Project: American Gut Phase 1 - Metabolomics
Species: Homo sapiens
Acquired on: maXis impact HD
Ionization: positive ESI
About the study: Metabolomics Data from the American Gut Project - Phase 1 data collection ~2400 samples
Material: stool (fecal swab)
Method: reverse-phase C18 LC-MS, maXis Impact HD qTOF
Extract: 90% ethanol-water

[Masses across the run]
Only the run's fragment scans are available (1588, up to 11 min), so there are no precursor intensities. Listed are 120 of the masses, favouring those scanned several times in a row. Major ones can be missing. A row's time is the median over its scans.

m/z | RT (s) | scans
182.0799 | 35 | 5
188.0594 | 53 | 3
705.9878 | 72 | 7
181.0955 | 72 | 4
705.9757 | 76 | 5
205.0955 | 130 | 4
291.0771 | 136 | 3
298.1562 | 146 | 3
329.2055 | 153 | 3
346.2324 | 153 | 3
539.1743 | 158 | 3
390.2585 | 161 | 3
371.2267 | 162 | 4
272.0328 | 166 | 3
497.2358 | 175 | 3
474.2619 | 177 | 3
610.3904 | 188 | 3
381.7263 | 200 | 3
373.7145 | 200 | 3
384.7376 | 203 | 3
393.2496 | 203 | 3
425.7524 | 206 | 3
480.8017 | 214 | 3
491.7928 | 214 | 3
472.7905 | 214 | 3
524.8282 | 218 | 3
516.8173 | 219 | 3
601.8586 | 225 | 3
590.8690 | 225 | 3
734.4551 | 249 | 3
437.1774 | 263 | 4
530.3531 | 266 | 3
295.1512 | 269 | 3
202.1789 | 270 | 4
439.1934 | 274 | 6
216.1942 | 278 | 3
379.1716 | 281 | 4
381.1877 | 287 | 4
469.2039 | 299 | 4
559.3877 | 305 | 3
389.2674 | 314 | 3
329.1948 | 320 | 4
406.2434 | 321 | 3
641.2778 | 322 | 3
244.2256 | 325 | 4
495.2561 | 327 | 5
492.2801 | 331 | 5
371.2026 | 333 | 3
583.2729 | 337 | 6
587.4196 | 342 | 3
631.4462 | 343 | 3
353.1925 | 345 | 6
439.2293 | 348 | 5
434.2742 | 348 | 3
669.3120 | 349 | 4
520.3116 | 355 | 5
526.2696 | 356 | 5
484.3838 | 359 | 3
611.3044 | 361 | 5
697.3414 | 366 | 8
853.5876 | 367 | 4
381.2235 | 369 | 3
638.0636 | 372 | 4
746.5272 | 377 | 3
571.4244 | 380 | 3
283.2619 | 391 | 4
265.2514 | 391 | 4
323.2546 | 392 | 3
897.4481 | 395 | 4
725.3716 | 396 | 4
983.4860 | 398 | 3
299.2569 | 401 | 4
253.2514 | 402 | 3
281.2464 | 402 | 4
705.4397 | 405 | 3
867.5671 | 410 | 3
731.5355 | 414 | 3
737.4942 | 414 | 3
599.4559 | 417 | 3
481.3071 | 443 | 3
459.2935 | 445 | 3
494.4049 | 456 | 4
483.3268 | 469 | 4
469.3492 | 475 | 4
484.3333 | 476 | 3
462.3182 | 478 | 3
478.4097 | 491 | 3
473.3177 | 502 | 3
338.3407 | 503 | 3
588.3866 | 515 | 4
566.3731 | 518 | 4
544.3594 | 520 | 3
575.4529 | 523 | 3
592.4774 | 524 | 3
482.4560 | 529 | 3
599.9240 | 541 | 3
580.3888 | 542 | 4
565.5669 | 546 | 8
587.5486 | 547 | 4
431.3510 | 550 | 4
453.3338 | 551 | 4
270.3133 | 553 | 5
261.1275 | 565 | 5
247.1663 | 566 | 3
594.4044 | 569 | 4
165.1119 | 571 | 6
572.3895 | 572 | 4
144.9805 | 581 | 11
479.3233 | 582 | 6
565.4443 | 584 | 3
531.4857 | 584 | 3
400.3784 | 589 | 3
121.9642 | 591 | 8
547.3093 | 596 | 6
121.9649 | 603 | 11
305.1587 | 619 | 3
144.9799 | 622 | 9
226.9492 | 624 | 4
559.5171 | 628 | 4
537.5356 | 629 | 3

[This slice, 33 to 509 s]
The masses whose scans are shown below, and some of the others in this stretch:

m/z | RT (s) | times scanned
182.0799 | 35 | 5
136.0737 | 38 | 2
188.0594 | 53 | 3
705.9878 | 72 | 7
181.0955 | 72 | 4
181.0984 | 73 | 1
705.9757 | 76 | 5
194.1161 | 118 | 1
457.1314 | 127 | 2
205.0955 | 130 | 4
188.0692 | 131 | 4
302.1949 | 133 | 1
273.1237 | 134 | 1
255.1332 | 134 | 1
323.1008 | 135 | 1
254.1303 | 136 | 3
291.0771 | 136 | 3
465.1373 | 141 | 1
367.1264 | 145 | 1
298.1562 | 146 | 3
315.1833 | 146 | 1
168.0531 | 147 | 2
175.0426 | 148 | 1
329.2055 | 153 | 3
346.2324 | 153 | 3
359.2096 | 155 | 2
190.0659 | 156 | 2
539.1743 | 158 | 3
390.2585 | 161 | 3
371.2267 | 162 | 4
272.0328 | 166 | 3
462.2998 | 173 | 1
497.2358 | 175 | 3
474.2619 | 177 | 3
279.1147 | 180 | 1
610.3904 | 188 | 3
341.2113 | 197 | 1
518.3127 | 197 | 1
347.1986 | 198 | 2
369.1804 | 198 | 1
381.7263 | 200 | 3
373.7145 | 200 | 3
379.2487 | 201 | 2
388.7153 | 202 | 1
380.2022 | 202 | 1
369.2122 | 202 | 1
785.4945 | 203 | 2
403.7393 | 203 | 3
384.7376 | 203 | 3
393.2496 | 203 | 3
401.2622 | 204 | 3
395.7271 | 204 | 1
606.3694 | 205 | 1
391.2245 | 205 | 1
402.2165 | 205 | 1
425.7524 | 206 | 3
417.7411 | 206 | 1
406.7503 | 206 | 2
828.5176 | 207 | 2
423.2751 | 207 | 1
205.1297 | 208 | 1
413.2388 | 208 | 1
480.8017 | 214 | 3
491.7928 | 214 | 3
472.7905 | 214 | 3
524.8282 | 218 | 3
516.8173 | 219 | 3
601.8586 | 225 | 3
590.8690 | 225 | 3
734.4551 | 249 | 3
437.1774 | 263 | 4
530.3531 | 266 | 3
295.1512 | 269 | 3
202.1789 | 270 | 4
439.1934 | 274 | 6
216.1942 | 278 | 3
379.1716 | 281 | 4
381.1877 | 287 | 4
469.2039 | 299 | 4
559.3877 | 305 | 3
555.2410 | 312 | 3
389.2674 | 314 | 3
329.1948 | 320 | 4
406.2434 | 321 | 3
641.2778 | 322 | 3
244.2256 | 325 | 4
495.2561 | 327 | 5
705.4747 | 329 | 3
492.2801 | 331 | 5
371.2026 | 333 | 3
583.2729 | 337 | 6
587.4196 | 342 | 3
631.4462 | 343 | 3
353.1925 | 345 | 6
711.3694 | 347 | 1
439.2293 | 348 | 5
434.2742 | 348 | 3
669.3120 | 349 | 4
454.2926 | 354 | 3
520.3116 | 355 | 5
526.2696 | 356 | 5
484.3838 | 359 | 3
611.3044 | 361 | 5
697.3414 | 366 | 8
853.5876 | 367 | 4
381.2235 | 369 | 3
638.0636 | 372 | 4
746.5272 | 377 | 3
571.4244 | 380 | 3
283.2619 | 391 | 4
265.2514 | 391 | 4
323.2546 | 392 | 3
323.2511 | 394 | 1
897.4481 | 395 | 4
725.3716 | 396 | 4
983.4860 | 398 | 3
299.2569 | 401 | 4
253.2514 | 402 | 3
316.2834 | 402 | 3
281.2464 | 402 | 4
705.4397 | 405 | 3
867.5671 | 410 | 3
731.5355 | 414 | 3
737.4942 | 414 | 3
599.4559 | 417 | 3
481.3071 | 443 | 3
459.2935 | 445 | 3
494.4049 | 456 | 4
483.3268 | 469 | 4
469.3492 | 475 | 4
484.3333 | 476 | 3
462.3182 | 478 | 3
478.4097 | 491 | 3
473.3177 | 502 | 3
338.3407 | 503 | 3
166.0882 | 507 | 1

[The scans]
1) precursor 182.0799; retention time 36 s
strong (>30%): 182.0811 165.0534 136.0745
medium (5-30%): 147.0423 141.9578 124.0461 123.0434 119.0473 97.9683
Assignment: [M+H]+ of C9H11NO3, probably Tyrosine, NC(Cc1ccc(O)cc1)C(=O)O. A better scan would help confirm this.
Assigned peaks: 182.0811 C9H12NO3+ precursor; 165.0534 C9H9O3+; 136.0745 C8H10NO+ tyrosine immonium; 123.0434 C7H7O2+
Candidates for C9H11NO3 [M+H]+, with the chance of each: Tyrosine, NC(Cc1ccc(O)cc1)C(=O)O: 0.85; something else: 0.15

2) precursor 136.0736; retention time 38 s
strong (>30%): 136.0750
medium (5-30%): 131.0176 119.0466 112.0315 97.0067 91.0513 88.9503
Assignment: Precursor loses NH3 to 119.0466, CH3NO to 91.0513.

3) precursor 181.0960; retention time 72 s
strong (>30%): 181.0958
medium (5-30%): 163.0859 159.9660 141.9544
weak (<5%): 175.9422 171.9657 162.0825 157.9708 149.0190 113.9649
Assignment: Tentative composition C9H13N2O2+. A better scan would help confirm this.

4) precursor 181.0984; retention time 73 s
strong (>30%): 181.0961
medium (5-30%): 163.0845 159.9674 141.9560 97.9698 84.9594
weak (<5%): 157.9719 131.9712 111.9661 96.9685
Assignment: Tentative composition C9H13N2O2+. A better scan would help confirm this.

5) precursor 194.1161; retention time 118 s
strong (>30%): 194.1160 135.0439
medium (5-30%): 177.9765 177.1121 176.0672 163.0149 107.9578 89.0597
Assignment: Composition C11H16NO2+; not identified further. A better scan would help confirm this.
Assigned peaks: 194.1160 C11H16NO2+ precursor; 135.0439 C8H7O2+

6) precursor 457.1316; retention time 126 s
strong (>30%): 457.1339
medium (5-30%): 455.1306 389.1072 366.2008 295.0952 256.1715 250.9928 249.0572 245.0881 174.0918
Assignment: Tentative composition C18H26NaO12+. A better scan would help confirm this.

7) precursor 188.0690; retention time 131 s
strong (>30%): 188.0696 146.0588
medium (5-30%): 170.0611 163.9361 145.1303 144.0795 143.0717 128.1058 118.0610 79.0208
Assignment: Precursor loses C2H2O to 146.0588, CO2 to 144.0795.

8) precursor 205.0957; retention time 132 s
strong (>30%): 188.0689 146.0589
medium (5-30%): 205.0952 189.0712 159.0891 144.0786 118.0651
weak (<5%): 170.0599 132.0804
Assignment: C11H12N2O2, seen as [M+H]+. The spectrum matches Tryptophan, NC(Cc1c[nH]c2ccccc12)C(=O)O (MSI level 2). Could also be O=C(O)CNCc1c[nH]c2ccccc12.
Assigned peaks: 205.0952 C11H13N2O2+ precursor; 170.0599 C11H8NO+; 146.0589 C9H8NO+; 132.0804 C9H10N+; 118.0651 C8H8N+

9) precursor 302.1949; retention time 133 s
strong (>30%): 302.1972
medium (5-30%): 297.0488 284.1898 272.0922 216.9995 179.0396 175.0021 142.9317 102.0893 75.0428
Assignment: Tentative composition C15H28NO5+. A better scan would help confirm this.

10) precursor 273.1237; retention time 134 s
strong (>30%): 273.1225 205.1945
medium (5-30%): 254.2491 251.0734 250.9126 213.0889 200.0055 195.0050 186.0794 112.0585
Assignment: Tentative composition C15H17N2O3+. A better scan would help confirm this.

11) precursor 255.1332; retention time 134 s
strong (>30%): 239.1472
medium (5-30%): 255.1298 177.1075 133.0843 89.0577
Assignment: Tentative composition C12H19N2O4+. A better scan would help confirm this. Much of the strong signal is not assigned to this ion.

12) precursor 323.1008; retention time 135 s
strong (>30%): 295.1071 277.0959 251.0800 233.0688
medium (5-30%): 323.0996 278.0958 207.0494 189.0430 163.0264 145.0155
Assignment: Reads as metal adduct ion.

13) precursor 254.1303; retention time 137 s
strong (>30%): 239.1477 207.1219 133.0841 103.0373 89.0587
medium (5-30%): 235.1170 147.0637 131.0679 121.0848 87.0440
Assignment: No annotation.

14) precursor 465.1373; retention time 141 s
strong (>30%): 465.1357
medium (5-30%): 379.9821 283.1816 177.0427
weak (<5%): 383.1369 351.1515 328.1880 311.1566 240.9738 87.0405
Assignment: Tentative composition C20H26NaO11+. A better scan would help confirm this.

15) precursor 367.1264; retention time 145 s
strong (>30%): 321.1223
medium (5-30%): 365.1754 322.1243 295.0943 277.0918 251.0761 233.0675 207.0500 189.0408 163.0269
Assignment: Tentative composition C20H19N2O5+. A better scan would help confirm this.
Assigned peaks: 321.1223 C19H17N2O3+; 295.0943 C18H15O4+; 233.0675 C12H11NO4+•; 189.0408 C10H7NO3+•

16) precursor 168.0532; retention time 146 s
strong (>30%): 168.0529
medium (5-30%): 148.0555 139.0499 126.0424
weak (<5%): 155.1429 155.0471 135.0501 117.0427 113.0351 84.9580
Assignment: Precursor loses C2H2O to 126.0424. Low-mass fragments fit 139.0499 C6H7N2O2+.

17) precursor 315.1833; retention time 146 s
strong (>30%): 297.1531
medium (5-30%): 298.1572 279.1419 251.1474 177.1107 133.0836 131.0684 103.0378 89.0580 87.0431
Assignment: Likely magnesium adduct ion: MgC15H31O3S+.

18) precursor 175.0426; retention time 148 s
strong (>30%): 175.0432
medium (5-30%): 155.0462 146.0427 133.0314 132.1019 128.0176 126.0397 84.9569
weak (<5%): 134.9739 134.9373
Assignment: Precursor loses C2H2O to 133.0314.

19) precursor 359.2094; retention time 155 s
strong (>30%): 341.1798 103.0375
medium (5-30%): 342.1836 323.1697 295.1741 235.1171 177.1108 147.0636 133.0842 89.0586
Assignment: Likely magnesium adduct ion: MgC17H35O4S+.

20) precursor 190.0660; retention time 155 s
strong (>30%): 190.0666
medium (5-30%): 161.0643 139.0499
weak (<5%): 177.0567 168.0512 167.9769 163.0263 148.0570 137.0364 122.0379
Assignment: Unassigned.

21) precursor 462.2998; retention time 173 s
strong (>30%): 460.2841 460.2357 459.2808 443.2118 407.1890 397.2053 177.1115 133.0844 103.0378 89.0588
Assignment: Low-mass fragments fit 103.0378 C4H7O3+, 89.0588 C4H9O2+.

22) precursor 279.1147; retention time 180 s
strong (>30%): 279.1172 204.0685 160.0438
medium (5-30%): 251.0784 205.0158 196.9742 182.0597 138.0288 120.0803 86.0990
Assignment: Low-mass fragments fit 138.0288 C5H4N3O2+, 120.0803 C8H10N+.

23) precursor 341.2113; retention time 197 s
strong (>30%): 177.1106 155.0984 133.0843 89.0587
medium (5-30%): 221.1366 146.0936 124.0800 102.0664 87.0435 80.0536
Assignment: Low-mass fragments fit 89.0587 C4H9O2+, 87.0435 C4H7O2+.

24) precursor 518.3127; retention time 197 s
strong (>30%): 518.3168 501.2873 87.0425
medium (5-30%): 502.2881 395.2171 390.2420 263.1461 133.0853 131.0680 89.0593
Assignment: Precursor loses NH3 to 501.2873. Low-mass fragments fit 89.0593 C4H9O2+.

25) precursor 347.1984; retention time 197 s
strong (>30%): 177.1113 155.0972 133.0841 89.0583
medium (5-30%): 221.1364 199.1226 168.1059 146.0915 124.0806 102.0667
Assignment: Likely magnesium adduct ion: MgC18H31N2OS+.

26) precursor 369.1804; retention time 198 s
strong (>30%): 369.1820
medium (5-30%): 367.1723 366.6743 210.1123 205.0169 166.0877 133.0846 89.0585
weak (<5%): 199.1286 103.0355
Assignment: Tentative composition C21H25N2O4+.

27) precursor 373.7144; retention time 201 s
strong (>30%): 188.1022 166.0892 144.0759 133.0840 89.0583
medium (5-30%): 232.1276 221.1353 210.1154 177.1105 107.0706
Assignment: Low-mass fragments fit 144.0759 C5H10N3O2+, 107.0706 C4H11O3+.

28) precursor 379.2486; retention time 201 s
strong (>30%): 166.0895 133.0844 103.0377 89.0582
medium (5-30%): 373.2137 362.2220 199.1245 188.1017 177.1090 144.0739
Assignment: Tentative composition C22H35O5+. A better scan would help confirm this.

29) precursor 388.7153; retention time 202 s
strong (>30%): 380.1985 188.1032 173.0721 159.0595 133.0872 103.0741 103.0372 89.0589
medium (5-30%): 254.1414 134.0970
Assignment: Low-mass fragments fit 134.0970 C9H12N+, 89.0589 C4H9O2+.

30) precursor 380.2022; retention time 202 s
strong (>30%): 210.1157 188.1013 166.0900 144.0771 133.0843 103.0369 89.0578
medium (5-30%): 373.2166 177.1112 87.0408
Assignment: Likely magnesium adduct ion: MgC17H30N3O5+.

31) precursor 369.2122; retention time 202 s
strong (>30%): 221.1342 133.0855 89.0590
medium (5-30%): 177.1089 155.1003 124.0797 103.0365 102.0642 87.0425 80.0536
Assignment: Likely magnesium adduct ion: MgC15H36NO5Cl+.

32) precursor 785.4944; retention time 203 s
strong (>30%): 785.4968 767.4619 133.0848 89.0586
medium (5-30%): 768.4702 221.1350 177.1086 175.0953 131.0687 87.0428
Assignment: [M+NH4]+ of C34H70O18, probably HO-PEG17-OH, OCCOCCOCCOCCOCCOCCOCCOCCOCCOCCOCCOCCOCCOCCOCCOCCOCCO. The selected precursor is its M+1 isotope peak.

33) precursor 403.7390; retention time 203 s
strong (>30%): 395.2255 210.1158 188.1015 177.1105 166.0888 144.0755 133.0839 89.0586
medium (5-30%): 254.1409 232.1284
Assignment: Low-mass fragments fit 144.0755 C5H10N3O2+, 89.0586 C4H9O2+.

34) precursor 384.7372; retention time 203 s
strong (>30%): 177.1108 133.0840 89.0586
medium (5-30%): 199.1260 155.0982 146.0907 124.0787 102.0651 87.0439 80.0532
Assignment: Low-mass fragments fit 102.0651 C3H8N3O+, 89.0586 C4H9O2+, 87.0439 C4H7O2+.

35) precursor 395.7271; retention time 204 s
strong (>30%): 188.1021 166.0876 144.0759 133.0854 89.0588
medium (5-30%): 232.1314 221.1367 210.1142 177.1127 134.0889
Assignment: Low-mass fragments fit 144.0759 C5H10N3O2+, 89.0588 C4H9O2+.

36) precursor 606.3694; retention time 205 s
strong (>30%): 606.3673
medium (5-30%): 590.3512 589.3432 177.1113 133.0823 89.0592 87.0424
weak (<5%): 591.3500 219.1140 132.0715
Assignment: Tentative composition C26H56NO14+.

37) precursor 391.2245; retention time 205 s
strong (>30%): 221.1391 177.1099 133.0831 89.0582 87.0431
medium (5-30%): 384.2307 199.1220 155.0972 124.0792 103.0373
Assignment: Likely magnesium adduct ion: MgC14H36N2O7Na+.

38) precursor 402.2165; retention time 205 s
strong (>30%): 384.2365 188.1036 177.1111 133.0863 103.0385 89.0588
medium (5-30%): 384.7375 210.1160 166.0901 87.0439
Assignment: Likely magnesium adduct ion: MgC12H34N4O9+.

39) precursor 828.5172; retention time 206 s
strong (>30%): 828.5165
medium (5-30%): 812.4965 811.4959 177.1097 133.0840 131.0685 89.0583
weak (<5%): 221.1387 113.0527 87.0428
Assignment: Tentative composition C36H78NO19+. A better scan would help confirm this.

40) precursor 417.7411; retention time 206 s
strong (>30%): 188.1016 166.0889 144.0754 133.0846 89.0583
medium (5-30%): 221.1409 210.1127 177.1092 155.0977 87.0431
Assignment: Low-mass fragments fit 87.0431 C4H7O2+.

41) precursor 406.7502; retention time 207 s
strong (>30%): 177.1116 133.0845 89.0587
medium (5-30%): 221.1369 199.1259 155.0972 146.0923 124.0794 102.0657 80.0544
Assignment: Low-mass fragments fit 102.0657 C3H8N3O+, 89.0587 C4H9O2+.

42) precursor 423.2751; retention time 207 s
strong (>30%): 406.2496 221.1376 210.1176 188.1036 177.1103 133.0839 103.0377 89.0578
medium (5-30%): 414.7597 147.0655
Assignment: Tentative composition C24H39O6+. A better scan would help confirm this. Much of the strong signal is not assigned to this ion.

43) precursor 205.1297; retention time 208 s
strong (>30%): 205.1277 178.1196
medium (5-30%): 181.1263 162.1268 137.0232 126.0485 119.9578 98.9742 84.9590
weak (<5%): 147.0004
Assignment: Precursor loses HCN to 178.1196.

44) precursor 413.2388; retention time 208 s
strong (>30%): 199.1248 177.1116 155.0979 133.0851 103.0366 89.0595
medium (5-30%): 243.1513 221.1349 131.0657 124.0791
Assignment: Likely magnesium adduct ion: MgC15H39N3O6S+.

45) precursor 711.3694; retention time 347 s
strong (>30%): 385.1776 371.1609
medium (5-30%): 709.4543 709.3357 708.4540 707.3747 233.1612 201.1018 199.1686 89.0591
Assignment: Low-mass fragments fit 89.0591 C4H9O2+.

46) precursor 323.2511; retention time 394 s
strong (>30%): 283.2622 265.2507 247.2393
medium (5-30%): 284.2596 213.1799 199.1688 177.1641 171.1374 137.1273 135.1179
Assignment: No confident match or formula.

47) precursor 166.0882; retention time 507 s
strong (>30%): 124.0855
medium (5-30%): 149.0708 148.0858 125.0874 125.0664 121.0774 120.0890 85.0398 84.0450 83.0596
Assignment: Low-mass fragments fit 84.0450 C4H6NO+.

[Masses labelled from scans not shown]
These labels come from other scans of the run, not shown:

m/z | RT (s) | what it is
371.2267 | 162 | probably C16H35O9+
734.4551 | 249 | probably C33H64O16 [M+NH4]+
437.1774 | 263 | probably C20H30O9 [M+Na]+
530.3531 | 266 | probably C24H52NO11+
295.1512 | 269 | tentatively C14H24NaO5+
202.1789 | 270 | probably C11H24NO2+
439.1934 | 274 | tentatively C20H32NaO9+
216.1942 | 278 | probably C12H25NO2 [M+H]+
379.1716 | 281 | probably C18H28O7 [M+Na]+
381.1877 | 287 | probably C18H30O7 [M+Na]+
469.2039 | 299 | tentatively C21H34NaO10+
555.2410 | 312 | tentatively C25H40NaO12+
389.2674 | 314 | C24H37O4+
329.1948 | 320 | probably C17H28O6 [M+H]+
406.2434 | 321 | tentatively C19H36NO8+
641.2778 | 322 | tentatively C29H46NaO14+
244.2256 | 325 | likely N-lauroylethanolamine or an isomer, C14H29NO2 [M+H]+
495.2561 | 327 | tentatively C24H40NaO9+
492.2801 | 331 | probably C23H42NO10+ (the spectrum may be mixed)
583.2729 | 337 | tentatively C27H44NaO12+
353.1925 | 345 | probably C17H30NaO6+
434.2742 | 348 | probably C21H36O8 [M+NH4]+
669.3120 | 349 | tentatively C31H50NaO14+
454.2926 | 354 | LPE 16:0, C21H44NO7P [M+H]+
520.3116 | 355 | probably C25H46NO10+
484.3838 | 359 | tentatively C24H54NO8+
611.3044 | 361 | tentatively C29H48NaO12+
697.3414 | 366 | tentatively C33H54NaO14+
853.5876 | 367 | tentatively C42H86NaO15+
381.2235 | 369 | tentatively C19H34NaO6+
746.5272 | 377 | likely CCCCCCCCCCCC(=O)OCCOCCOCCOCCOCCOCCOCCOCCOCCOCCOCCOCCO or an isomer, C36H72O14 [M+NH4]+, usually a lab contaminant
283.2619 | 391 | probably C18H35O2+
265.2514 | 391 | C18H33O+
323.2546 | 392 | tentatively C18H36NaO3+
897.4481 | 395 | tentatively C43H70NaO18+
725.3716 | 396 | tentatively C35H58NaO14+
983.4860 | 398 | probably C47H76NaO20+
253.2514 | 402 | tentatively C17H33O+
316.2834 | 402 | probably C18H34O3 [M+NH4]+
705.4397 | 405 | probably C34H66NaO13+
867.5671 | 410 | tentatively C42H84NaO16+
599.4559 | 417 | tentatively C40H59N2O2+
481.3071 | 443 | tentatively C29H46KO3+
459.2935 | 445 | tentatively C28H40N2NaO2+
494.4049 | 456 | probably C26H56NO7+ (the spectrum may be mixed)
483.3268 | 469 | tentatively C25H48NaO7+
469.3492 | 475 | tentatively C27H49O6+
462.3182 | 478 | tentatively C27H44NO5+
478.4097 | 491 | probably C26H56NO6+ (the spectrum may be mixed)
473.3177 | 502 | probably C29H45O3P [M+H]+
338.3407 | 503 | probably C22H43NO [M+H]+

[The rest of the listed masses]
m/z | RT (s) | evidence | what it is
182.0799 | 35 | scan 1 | likely Tyrosine, C9H11NO3 [M+H]+
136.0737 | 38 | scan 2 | not assigned
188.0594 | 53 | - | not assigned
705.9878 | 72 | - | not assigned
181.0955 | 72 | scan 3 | tentatively C9H13N2O2+
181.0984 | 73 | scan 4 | tentatively C9H13N2O2+
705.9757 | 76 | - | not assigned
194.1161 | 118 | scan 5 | probably C11H16NO2+
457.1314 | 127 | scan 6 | tentatively C18H26NaO12+
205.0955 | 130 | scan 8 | putatively Tryptophan or an isomer, C11H12N2O2 [M+H]+
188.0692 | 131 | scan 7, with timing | probably [M+H-NH3]+ of the molecule that gives 205.0955 (putatively Tryptophan or an isomer)
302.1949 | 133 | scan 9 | tentatively C15H28NO5+
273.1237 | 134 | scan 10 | tentatively C15H17N2O3+
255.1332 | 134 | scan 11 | tentatively C12H19N2O4+ (the spectrum may be mixed)
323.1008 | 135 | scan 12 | probably a metal adduct ion
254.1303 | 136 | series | probably an ethoxylated polymer, in a series with steps of C2H4O
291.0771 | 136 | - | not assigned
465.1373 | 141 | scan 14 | tentatively C20H26NaO11+
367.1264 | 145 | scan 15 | tentatively C20H19N2O5+
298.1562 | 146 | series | probably an ethoxylated polymer, in a series with steps of C2H4O
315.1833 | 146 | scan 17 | probably a magnesium adduct ion
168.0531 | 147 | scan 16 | not assigned
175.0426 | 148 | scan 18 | not assigned
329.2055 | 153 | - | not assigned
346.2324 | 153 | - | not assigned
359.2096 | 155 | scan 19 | probably a magnesium adduct ion
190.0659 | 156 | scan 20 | not assigned
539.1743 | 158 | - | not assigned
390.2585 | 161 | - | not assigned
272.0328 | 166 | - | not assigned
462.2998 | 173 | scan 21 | not assigned
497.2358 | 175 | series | probably an ethoxylated polymer, in a series with steps of C2H4O
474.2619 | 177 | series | probably an ethoxylated polymer, in a series with steps of C2H4O
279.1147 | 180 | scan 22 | not assigned
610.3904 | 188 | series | probably an ethoxylated polymer, in a series with steps of C2H4O
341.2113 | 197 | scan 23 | not assigned
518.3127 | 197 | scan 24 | not assigned
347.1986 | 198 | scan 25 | probably a magnesium adduct ion, in a PEG-type series, so probably a contaminant
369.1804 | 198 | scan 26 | tentatively C21H25N2O4+
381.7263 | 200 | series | probably an ethoxylated polymer, in a series with steps of C2H4O
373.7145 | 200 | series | probably an ethoxylated polymer, in a series with steps of C2H4O
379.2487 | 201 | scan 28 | tentatively C22H35O5+, in a PEG-type series, so probably a contaminant
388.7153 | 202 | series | probably an ethoxylated polymer, in a series with steps of C2H4O
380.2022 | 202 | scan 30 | probably a magnesium adduct ion, in a PEG-type series, so probably a contaminant
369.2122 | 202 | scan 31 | probably a magnesium adduct ion, in a PEG-type series, so probably a contaminant
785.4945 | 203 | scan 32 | perhaps an isotope peak of C34H74NO18+
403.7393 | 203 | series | probably an ethoxylated polymer, in a series with steps of C2H4O
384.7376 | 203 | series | probably an ethoxylated polymer, in a series with steps of C2H4O
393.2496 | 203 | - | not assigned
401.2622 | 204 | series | probably an ethoxylated polymer, in a series with steps of C2H4O
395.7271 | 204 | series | probably an ethoxylated polymer, in a series with steps of C2H4O
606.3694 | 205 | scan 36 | tentatively C26H56NO14+
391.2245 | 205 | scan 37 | probably a magnesium adduct ion, in a PEG-type series, so probably a contaminant
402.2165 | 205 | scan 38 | probably a magnesium adduct ion, in a PEG-type series, so probably a contaminant
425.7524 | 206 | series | probably an ethoxylated polymer, in a series with steps of C2H4O
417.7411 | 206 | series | probably an ethoxylated polymer, in a series with steps of C2H4O
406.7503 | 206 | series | probably an ethoxylated polymer, in a series with steps of C2H4O
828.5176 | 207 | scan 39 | tentatively C36H78NO19+
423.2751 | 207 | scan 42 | tentatively C24H39O6+ (the spectrum may be mixed), in a PEG-type series, so probably a contaminant
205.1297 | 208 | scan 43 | not assigned
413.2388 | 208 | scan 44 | probably a magnesium adduct ion, in a PEG-type series, so probably a contaminant
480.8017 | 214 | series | probably an ethoxylated polymer, in a series with steps of C2H4O
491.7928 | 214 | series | probably an ethoxylated polymer, in a series with steps of C2H4O
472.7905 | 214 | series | probably an ethoxylated polymer, in a series with steps of C2H4O
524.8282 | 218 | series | probably an ethoxylated polymer, in a series with steps of C2H4O
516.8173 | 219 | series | probably an ethoxylated polymer, in a series with steps of C2H4O
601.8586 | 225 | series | probably an ethoxylated polymer, in a series with steps of C2H4O
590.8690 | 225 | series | probably an ethoxylated polymer, in a series with steps of C2H4O
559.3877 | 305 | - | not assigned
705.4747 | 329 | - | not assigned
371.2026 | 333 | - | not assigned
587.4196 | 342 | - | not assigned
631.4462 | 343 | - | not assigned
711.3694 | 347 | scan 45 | not assigned
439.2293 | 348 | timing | probably [M+Na]+ of the molecule that gives 434.2742 (C21H36O8)
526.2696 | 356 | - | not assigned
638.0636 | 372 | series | probably an ethoxylated polymer, in a series with steps of C2H4O
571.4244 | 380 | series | probably an ethoxylated polymer, in a series with steps of C2H4O
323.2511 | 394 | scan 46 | not assigned
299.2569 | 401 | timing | probably [M+H]+ of the molecule that gives 316.2834 (C18H34O3)
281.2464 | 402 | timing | probably [M+H-H2O]+ of the molecule that gives 316.2834 (C18H34O3)
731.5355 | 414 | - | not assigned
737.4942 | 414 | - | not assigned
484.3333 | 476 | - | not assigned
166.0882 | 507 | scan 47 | not assigned

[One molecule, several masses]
- At 130 s, 2 masses probably come from one molecule, putatively Tryptophan or an isomer (C11H12N2O2): 205.0955 [M+H]+ and 188.0692 [M+H-NH3]+.
- At 348 s, 2 masses probably come from one molecule, C21H36O8: 434.2742 [M+NH4]+ and 439.2293 [M+Na]+.
- At 402 s, 3 masses probably come from one molecule, C18H34O3: 316.2834 [M+NH4]+, 299.2569 [M+H]+ and 281.2464 [M+H-H2O]+.